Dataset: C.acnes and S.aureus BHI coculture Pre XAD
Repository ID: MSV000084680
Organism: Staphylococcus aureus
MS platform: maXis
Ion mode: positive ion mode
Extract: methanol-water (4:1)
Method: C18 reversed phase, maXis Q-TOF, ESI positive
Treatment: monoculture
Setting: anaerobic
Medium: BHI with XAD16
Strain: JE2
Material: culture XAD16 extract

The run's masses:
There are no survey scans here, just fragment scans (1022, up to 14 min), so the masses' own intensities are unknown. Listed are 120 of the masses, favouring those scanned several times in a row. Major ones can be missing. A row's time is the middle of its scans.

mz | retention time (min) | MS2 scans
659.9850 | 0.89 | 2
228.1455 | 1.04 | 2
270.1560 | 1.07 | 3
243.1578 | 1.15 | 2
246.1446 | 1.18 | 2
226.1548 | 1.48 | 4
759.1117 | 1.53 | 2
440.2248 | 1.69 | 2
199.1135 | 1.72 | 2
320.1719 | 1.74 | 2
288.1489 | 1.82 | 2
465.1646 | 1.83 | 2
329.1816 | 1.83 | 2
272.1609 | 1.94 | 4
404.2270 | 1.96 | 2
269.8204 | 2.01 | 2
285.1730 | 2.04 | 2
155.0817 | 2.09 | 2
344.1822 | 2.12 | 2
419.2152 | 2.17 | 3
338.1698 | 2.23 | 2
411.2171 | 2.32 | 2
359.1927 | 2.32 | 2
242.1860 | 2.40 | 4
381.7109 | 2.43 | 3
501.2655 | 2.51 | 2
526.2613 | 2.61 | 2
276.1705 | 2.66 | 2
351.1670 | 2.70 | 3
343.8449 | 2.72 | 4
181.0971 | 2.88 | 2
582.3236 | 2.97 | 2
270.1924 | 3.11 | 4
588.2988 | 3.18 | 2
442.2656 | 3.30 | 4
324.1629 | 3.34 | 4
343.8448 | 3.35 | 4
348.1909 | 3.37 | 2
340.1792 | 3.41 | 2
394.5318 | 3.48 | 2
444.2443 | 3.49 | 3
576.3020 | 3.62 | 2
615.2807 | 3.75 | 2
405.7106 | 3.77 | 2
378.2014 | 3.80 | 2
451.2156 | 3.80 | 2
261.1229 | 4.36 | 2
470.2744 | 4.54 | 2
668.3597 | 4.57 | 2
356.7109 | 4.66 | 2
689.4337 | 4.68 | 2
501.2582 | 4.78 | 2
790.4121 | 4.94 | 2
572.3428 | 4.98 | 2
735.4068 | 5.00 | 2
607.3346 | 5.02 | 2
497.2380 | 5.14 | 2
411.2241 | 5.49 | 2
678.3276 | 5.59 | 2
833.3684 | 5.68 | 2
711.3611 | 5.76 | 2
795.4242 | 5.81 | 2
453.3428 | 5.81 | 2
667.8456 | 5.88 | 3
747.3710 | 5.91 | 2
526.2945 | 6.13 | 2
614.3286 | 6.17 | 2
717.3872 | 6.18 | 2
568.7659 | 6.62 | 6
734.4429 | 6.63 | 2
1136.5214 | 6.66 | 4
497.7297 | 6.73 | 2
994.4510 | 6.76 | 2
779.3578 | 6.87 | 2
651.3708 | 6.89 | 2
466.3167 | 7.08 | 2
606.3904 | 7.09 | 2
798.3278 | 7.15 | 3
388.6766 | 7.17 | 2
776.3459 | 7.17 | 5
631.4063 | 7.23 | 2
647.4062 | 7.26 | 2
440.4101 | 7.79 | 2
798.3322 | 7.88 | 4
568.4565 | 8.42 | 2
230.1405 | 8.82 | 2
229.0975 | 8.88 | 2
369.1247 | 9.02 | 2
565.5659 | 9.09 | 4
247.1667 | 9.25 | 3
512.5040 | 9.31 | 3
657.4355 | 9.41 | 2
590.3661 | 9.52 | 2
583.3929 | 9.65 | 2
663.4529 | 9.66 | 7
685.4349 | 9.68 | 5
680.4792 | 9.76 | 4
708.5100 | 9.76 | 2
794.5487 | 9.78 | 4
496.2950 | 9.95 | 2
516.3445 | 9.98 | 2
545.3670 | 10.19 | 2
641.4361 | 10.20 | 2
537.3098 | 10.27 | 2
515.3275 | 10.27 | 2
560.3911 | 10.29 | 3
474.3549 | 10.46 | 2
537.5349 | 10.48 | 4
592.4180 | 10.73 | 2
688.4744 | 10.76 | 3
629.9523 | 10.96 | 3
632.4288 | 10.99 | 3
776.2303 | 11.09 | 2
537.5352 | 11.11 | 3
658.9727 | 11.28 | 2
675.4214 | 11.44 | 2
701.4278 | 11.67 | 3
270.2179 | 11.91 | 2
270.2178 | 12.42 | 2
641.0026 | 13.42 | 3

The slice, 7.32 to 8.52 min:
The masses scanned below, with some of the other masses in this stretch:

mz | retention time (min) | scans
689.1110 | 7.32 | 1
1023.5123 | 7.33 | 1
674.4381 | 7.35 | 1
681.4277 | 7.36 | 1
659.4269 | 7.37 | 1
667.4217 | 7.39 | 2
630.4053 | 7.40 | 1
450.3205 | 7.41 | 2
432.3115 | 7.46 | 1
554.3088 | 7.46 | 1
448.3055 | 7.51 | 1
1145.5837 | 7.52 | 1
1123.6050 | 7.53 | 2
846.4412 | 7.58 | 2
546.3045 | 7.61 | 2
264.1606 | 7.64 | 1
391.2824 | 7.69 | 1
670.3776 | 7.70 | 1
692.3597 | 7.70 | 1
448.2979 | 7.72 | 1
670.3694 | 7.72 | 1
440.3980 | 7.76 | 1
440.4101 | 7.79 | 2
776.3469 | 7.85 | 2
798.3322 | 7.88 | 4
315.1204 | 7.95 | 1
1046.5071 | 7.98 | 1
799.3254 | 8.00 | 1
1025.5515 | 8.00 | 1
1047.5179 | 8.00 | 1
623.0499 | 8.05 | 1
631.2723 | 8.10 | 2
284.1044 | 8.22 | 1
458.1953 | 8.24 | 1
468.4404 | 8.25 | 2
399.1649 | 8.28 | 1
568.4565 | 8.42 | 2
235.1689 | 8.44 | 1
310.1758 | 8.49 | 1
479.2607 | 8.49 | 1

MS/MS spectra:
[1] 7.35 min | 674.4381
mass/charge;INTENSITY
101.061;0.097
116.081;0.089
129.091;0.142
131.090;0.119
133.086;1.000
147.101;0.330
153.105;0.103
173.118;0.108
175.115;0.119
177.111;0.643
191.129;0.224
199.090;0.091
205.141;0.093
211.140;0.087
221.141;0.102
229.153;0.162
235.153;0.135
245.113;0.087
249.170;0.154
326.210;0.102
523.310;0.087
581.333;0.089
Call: By mass alone: 133.086 C6H13O3+, 129.091 C7H13O2+, 116.081 C4H10N3O+. Possible markers: 133.086 (polyethylene glycol unit).

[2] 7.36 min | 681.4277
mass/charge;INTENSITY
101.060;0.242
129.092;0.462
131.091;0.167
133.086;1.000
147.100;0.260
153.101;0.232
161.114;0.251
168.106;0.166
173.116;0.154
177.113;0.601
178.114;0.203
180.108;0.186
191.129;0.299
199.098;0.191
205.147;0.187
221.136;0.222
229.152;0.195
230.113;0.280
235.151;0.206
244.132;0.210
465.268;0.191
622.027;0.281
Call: By mass alone: 133.086 C6H13O3+, 129.092 C7H13O2+, 101.060 C5H9O2+. Possible markers: 133.086 (polyethylene glycol unit).

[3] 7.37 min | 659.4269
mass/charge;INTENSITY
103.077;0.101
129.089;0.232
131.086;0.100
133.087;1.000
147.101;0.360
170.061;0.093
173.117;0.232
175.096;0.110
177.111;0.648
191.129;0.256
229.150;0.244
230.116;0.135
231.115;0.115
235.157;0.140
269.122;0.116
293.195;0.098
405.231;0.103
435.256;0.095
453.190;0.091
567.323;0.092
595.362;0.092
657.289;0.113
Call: By mass alone: 173.117 C9H17O3+, 131.086 C10H11+.

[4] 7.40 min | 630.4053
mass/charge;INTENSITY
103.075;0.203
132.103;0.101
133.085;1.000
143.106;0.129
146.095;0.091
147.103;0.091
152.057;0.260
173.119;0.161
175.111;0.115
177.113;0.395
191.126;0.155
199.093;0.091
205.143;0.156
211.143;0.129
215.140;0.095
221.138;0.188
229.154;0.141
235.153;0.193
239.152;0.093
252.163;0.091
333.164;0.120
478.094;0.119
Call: By mass alone: 132.103 C6H14NO2+.

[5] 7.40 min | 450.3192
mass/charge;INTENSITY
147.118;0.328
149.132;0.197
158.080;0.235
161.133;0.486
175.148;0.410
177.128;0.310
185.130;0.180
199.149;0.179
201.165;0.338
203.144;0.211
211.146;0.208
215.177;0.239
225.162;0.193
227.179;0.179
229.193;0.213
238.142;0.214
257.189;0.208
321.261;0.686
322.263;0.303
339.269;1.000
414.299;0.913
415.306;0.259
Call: The ion is C26H44NO5+. This scan alone may not settle the call.

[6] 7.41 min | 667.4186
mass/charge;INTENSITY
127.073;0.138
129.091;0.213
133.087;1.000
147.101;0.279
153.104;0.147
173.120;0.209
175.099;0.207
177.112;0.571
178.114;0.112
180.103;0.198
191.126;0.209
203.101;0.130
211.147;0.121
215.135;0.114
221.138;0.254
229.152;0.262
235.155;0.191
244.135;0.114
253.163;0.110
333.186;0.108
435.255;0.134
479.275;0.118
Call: By mass alone: 133.087 C6H13O3+, 129.091 C7H13O2+. Possible markers: 133.087 (polyethylene glycol unit).

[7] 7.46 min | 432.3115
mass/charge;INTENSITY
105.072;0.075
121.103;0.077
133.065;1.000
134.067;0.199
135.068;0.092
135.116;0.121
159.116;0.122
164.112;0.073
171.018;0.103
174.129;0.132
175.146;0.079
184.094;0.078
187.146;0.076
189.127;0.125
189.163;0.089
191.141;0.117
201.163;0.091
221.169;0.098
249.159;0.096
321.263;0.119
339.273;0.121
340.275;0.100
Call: The ion is C26H42NO4+. This scan alone may not settle the call. Confidence 0.93.
Fragment ions: m/z 133.065 C9H9O+; m/z 135.116 C10H15+; m/z 159.116 C12H15+; m/z 189.127 C13H17O+; m/z 201.163 C15H21+

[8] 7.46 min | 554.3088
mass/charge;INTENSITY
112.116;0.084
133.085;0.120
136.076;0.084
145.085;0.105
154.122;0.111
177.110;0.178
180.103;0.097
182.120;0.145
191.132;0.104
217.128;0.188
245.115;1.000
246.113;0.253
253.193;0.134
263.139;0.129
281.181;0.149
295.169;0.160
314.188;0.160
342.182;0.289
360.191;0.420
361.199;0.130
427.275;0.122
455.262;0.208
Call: By mass alone: 136.076 C8H10NO+.

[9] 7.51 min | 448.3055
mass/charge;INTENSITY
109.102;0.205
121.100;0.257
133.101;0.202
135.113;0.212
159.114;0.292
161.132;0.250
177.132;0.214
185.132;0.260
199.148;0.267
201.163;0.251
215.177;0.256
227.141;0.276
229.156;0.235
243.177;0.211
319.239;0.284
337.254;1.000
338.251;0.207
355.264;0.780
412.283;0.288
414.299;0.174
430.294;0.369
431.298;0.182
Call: C26H42NO5+; most likely C26H41NO5 as [M+H]+. No structure assigned. Confidence 0.80.
Fragment ions: m/z 109.102 C8H13+; m/z 121.100 C9H13+; m/z 133.101 C10H13+; m/z 161.132 C12H17+; m/z 185.132 C14H17+; m/z 199.148 C15H19+; m/z 201.163 C15H21+; m/z 337.254 C24H33O+; m/z 355.264 C24H35O2+ (C2H7NO3 lost); m/z 430.294 C26H40NO4+ (H2O lost)

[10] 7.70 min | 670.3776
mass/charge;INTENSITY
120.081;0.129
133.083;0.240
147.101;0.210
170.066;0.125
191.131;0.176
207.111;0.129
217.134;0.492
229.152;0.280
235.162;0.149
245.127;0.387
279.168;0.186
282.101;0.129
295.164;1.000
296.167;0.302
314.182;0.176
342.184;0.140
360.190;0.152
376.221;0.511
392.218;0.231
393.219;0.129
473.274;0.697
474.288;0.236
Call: C35H52N5O8+; most likely C35H51N5O8 as [M+H]+. No structure assigned. Confidence 0.91.
Fragment ions: m/z 120.081 C8H10N+; m/z 147.101 C7H15O3+; m/z 170.066 C4H12NO6+; m/z 191.131 C12H17NO+•; m/z 217.134 C13H17N2O+; m/z 245.127 C12H15N5O+•; m/z 282.101 C16H14N2O3+•; m/z 392.218 C20H30N3O5+; m/z 393.219 C24H29N2O3+; m/z 473.274 C22H39N3O8+•

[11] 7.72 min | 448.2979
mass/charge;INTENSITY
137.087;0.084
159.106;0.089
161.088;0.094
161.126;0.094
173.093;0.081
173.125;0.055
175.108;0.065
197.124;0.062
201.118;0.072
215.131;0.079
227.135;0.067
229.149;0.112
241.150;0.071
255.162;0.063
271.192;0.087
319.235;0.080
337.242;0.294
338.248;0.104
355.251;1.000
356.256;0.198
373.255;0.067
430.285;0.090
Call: Formula candidates: C25H42N3O2S+, score 0.19.

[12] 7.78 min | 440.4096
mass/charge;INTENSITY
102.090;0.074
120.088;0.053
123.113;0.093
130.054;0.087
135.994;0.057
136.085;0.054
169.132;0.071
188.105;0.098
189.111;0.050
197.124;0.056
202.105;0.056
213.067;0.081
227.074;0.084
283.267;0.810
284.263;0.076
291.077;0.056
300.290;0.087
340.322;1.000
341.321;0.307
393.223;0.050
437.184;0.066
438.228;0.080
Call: C27H54NO3+; most likely C27H53NO3 as [M+H]+. No structure assigned. This scan alone may not settle the call. Confidence 0.90.
Chance of each structure for C27H53NO3 [M+H]+: 0.18 CCCCCCCCCCCCCCCC(=O)OCCN1C(C)(C)CC(O)CC1(C)C (in silico); 0.82 none of these
Fragment ions: m/z 300.290 C18H38NO2+ (C9H16O lost); m/z 340.322 C21H42NO2+ (C6H12O lost); m/z 341.321 C25H41+

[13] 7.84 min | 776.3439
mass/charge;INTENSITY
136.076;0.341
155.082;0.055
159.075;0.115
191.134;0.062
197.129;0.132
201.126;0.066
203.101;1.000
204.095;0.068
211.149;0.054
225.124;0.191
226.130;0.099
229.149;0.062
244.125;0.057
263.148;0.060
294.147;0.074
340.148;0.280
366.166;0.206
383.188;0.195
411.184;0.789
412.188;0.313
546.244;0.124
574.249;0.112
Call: C35H50N7O13+; most likely C35H49N7O13 as [M+H]+. No structure assigned. Confidence 0.90.
Fragment ions: m/z 136.076 C8H10NO+; m/z 155.082 C7H11N2O2+; m/z 197.129 C10H17N2O2+; m/z 211.149 C16H19+; m/z 225.124 C11H17N2O3+; m/z 226.130 C9H16N5O2+; m/z 244.125 C5H18N5O6+; m/z 294.147 C15H16N7+; m/z 366.166 C17H24N3O6+; m/z 546.244 C27H36N3O9+

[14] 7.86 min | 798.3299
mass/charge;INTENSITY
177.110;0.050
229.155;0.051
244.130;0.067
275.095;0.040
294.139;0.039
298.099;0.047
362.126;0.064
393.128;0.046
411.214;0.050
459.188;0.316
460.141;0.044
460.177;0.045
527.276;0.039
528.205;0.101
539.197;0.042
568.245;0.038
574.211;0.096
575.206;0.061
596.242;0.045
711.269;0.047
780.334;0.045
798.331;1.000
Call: C35H49N7NaO13+; most likely C35H49N7O13 as [M+Na]+. No structure assigned. Another ion of the same compound would help confirm this. Confidence 0.73.
Fragment ions: m/z 229.155 C11H21N2O3+; m/z 294.139 C7H21N5NaO6+; m/z 298.099 C7H16N5O8+; m/z 798.331 C35H49N7NaO13+ (precursor)

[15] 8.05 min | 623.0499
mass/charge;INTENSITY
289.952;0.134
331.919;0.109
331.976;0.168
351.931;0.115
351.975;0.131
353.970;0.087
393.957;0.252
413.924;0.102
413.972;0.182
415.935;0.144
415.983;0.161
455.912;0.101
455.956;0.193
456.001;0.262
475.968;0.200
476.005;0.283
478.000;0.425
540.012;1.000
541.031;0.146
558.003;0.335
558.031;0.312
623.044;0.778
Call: Reads as inorganic or metal-containing ion. Confidence 0.65.

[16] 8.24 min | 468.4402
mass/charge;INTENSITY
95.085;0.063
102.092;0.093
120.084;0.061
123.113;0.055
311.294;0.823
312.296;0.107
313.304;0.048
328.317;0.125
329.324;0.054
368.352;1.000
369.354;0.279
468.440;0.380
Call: Tentatively CCCCCCCCCCCCCCCCCC(=O)OCCN1C(C)(C)CC(O)CC1(C)C or a related isomer (C29H57NO3, [M+H]+). Confidence 0.62.
Fragment ions: m/z 95.085 C7H11+; m/z 102.092 C5H12NO+; m/z 311.294 C20H39O2+ (C9H19NO lost); m/z 368.352 C23H46NO2+ (C6H12O lost); m/z 468.440 C29H58NO3+ (precursor)

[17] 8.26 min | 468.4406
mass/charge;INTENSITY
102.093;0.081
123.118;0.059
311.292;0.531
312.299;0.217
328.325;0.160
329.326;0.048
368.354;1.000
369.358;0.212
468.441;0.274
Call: The ion is C29H58NO3+. This scan alone may not settle the call.

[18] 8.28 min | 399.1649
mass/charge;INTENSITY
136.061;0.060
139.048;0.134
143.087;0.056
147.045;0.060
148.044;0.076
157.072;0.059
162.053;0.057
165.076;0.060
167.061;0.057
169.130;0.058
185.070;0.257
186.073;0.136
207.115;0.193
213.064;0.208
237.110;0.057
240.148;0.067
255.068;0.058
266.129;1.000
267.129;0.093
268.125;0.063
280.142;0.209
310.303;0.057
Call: C20H23N4O5+; most likely C20H22N4O5 as [M+H]+. No structure assigned. Confidence 0.93. Class: Carboxylic acids and derivatives.
Chance of each structure for C20H22N4O5 [M+H]+: 0.22 CC(C)C(NC(=O)c1cc2c(cn1)[nH]c1ccccc12)C(=O)NC(CO)C(=O)O (in silico); 0.78 none of these
Fragment ions: m/z 136.061 C4H10NO4+; m/z 147.045 C9H7O2+; m/z 157.072 C5H9N4O2+; m/z 167.061 C11H7N2+; m/z 213.064 C9H11NO5+•; m/z 266.129 C16H16N3O+ (C4H7NO4 lost); m/z 280.142 C14H20N2O4+•

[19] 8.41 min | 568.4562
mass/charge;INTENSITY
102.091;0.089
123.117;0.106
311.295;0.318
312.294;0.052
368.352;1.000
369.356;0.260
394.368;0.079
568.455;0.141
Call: C33H62NO6+; most likely C33H61NO6 as [M+H]+. No structure assigned. Confidence 0.85.
Chance of each structure for C33H61NO6 [M+H]+: 0.21 CCCCCCCCCCCCCCCCCC(=O)OCCN1C(C)(C)CC(OC(=O)CCC(=O)O)CC1(C)C (in silico); 0.79 none of these
Fragment ions: m/z 102.091 C5H12NO+; m/z 123.117 C9H15+; m/z 311.295 C20H39O2+; m/z 368.352 C23H46NO2+; m/z 394.368 C25H48NO2+ (C8H14O4 lost); m/z 568.455 C33H62NO6+ (precursor)

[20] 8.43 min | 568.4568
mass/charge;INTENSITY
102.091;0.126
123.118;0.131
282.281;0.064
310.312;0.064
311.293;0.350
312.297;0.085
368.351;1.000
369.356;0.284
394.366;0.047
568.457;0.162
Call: Ion formula probably C33H62NO6+. This scan alone may not settle the call.

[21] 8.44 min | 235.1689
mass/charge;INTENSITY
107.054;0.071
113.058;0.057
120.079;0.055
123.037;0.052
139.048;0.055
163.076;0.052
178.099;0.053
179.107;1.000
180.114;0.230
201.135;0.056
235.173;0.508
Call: Formula candidates: C15H23O2+, score 0.51. If C15H23O2+: assigned product ions: 179.107 C11H15O2+, 163.076 C10H11O2+. Neutral losses: C4H8 to 179.107.

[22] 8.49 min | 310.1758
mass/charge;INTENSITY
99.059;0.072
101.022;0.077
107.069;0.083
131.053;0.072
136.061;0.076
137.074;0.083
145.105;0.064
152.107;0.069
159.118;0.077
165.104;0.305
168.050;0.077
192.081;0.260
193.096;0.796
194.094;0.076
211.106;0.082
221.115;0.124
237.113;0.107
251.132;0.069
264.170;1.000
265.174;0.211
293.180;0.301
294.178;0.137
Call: Ion formula probably C15H24N3O4+.

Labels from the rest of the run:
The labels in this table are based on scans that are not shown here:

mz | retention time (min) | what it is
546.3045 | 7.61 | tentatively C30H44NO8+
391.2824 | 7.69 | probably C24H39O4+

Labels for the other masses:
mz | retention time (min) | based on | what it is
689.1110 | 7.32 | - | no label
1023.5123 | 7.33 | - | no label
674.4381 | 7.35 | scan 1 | no label
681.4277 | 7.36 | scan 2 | no label
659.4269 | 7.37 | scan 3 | no label
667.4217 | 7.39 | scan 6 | no label
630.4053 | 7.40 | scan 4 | no label
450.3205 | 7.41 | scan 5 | probably C26H44NO5+
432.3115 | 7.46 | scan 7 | probably C26H42NO4+
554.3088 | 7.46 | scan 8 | no label
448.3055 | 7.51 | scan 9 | probably C26H41NO5 [M+H]+
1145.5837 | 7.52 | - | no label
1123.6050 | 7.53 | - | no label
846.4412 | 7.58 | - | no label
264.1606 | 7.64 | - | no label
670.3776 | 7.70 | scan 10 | probably C35H51N5O8 [M+H]+
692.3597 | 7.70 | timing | probably [M+Na]+ of the molecule that gives 670.3776 (C35H51N5O8)
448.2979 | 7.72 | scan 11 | no label
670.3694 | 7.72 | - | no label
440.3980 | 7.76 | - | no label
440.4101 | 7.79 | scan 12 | probably C27H53NO3 [M+H]+
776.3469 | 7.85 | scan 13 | probably C35H49N7O13 [M+H]+
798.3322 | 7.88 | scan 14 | probably C35H49N7O13 [M+Na]+
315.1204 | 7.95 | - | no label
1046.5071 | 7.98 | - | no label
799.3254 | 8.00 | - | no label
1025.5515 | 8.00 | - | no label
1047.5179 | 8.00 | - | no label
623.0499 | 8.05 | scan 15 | probably an inorganic or metal-containing ion
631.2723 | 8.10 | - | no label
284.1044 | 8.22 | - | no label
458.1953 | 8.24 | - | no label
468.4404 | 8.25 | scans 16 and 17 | tentatively CCCCCCCCCCCCCCCCCC(=O)OCCN1C(C)(C)CC(O)CC1(C)C or an isomer, C29H57NO3 [M+H]+, usually a lab contaminant
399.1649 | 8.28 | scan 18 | probably C20H22N4O5 [M+H]+
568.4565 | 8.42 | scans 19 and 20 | probably C33H61NO6 [M+H]+
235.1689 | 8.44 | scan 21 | no label
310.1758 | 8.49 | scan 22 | tentatively C15H24N3O4+
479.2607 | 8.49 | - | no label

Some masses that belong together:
- At 7.70 min, 2 masses probably come from one molecule, C35H51N5O8: 670.3776 [M+H]+ and 692.3597 [M+Na]+.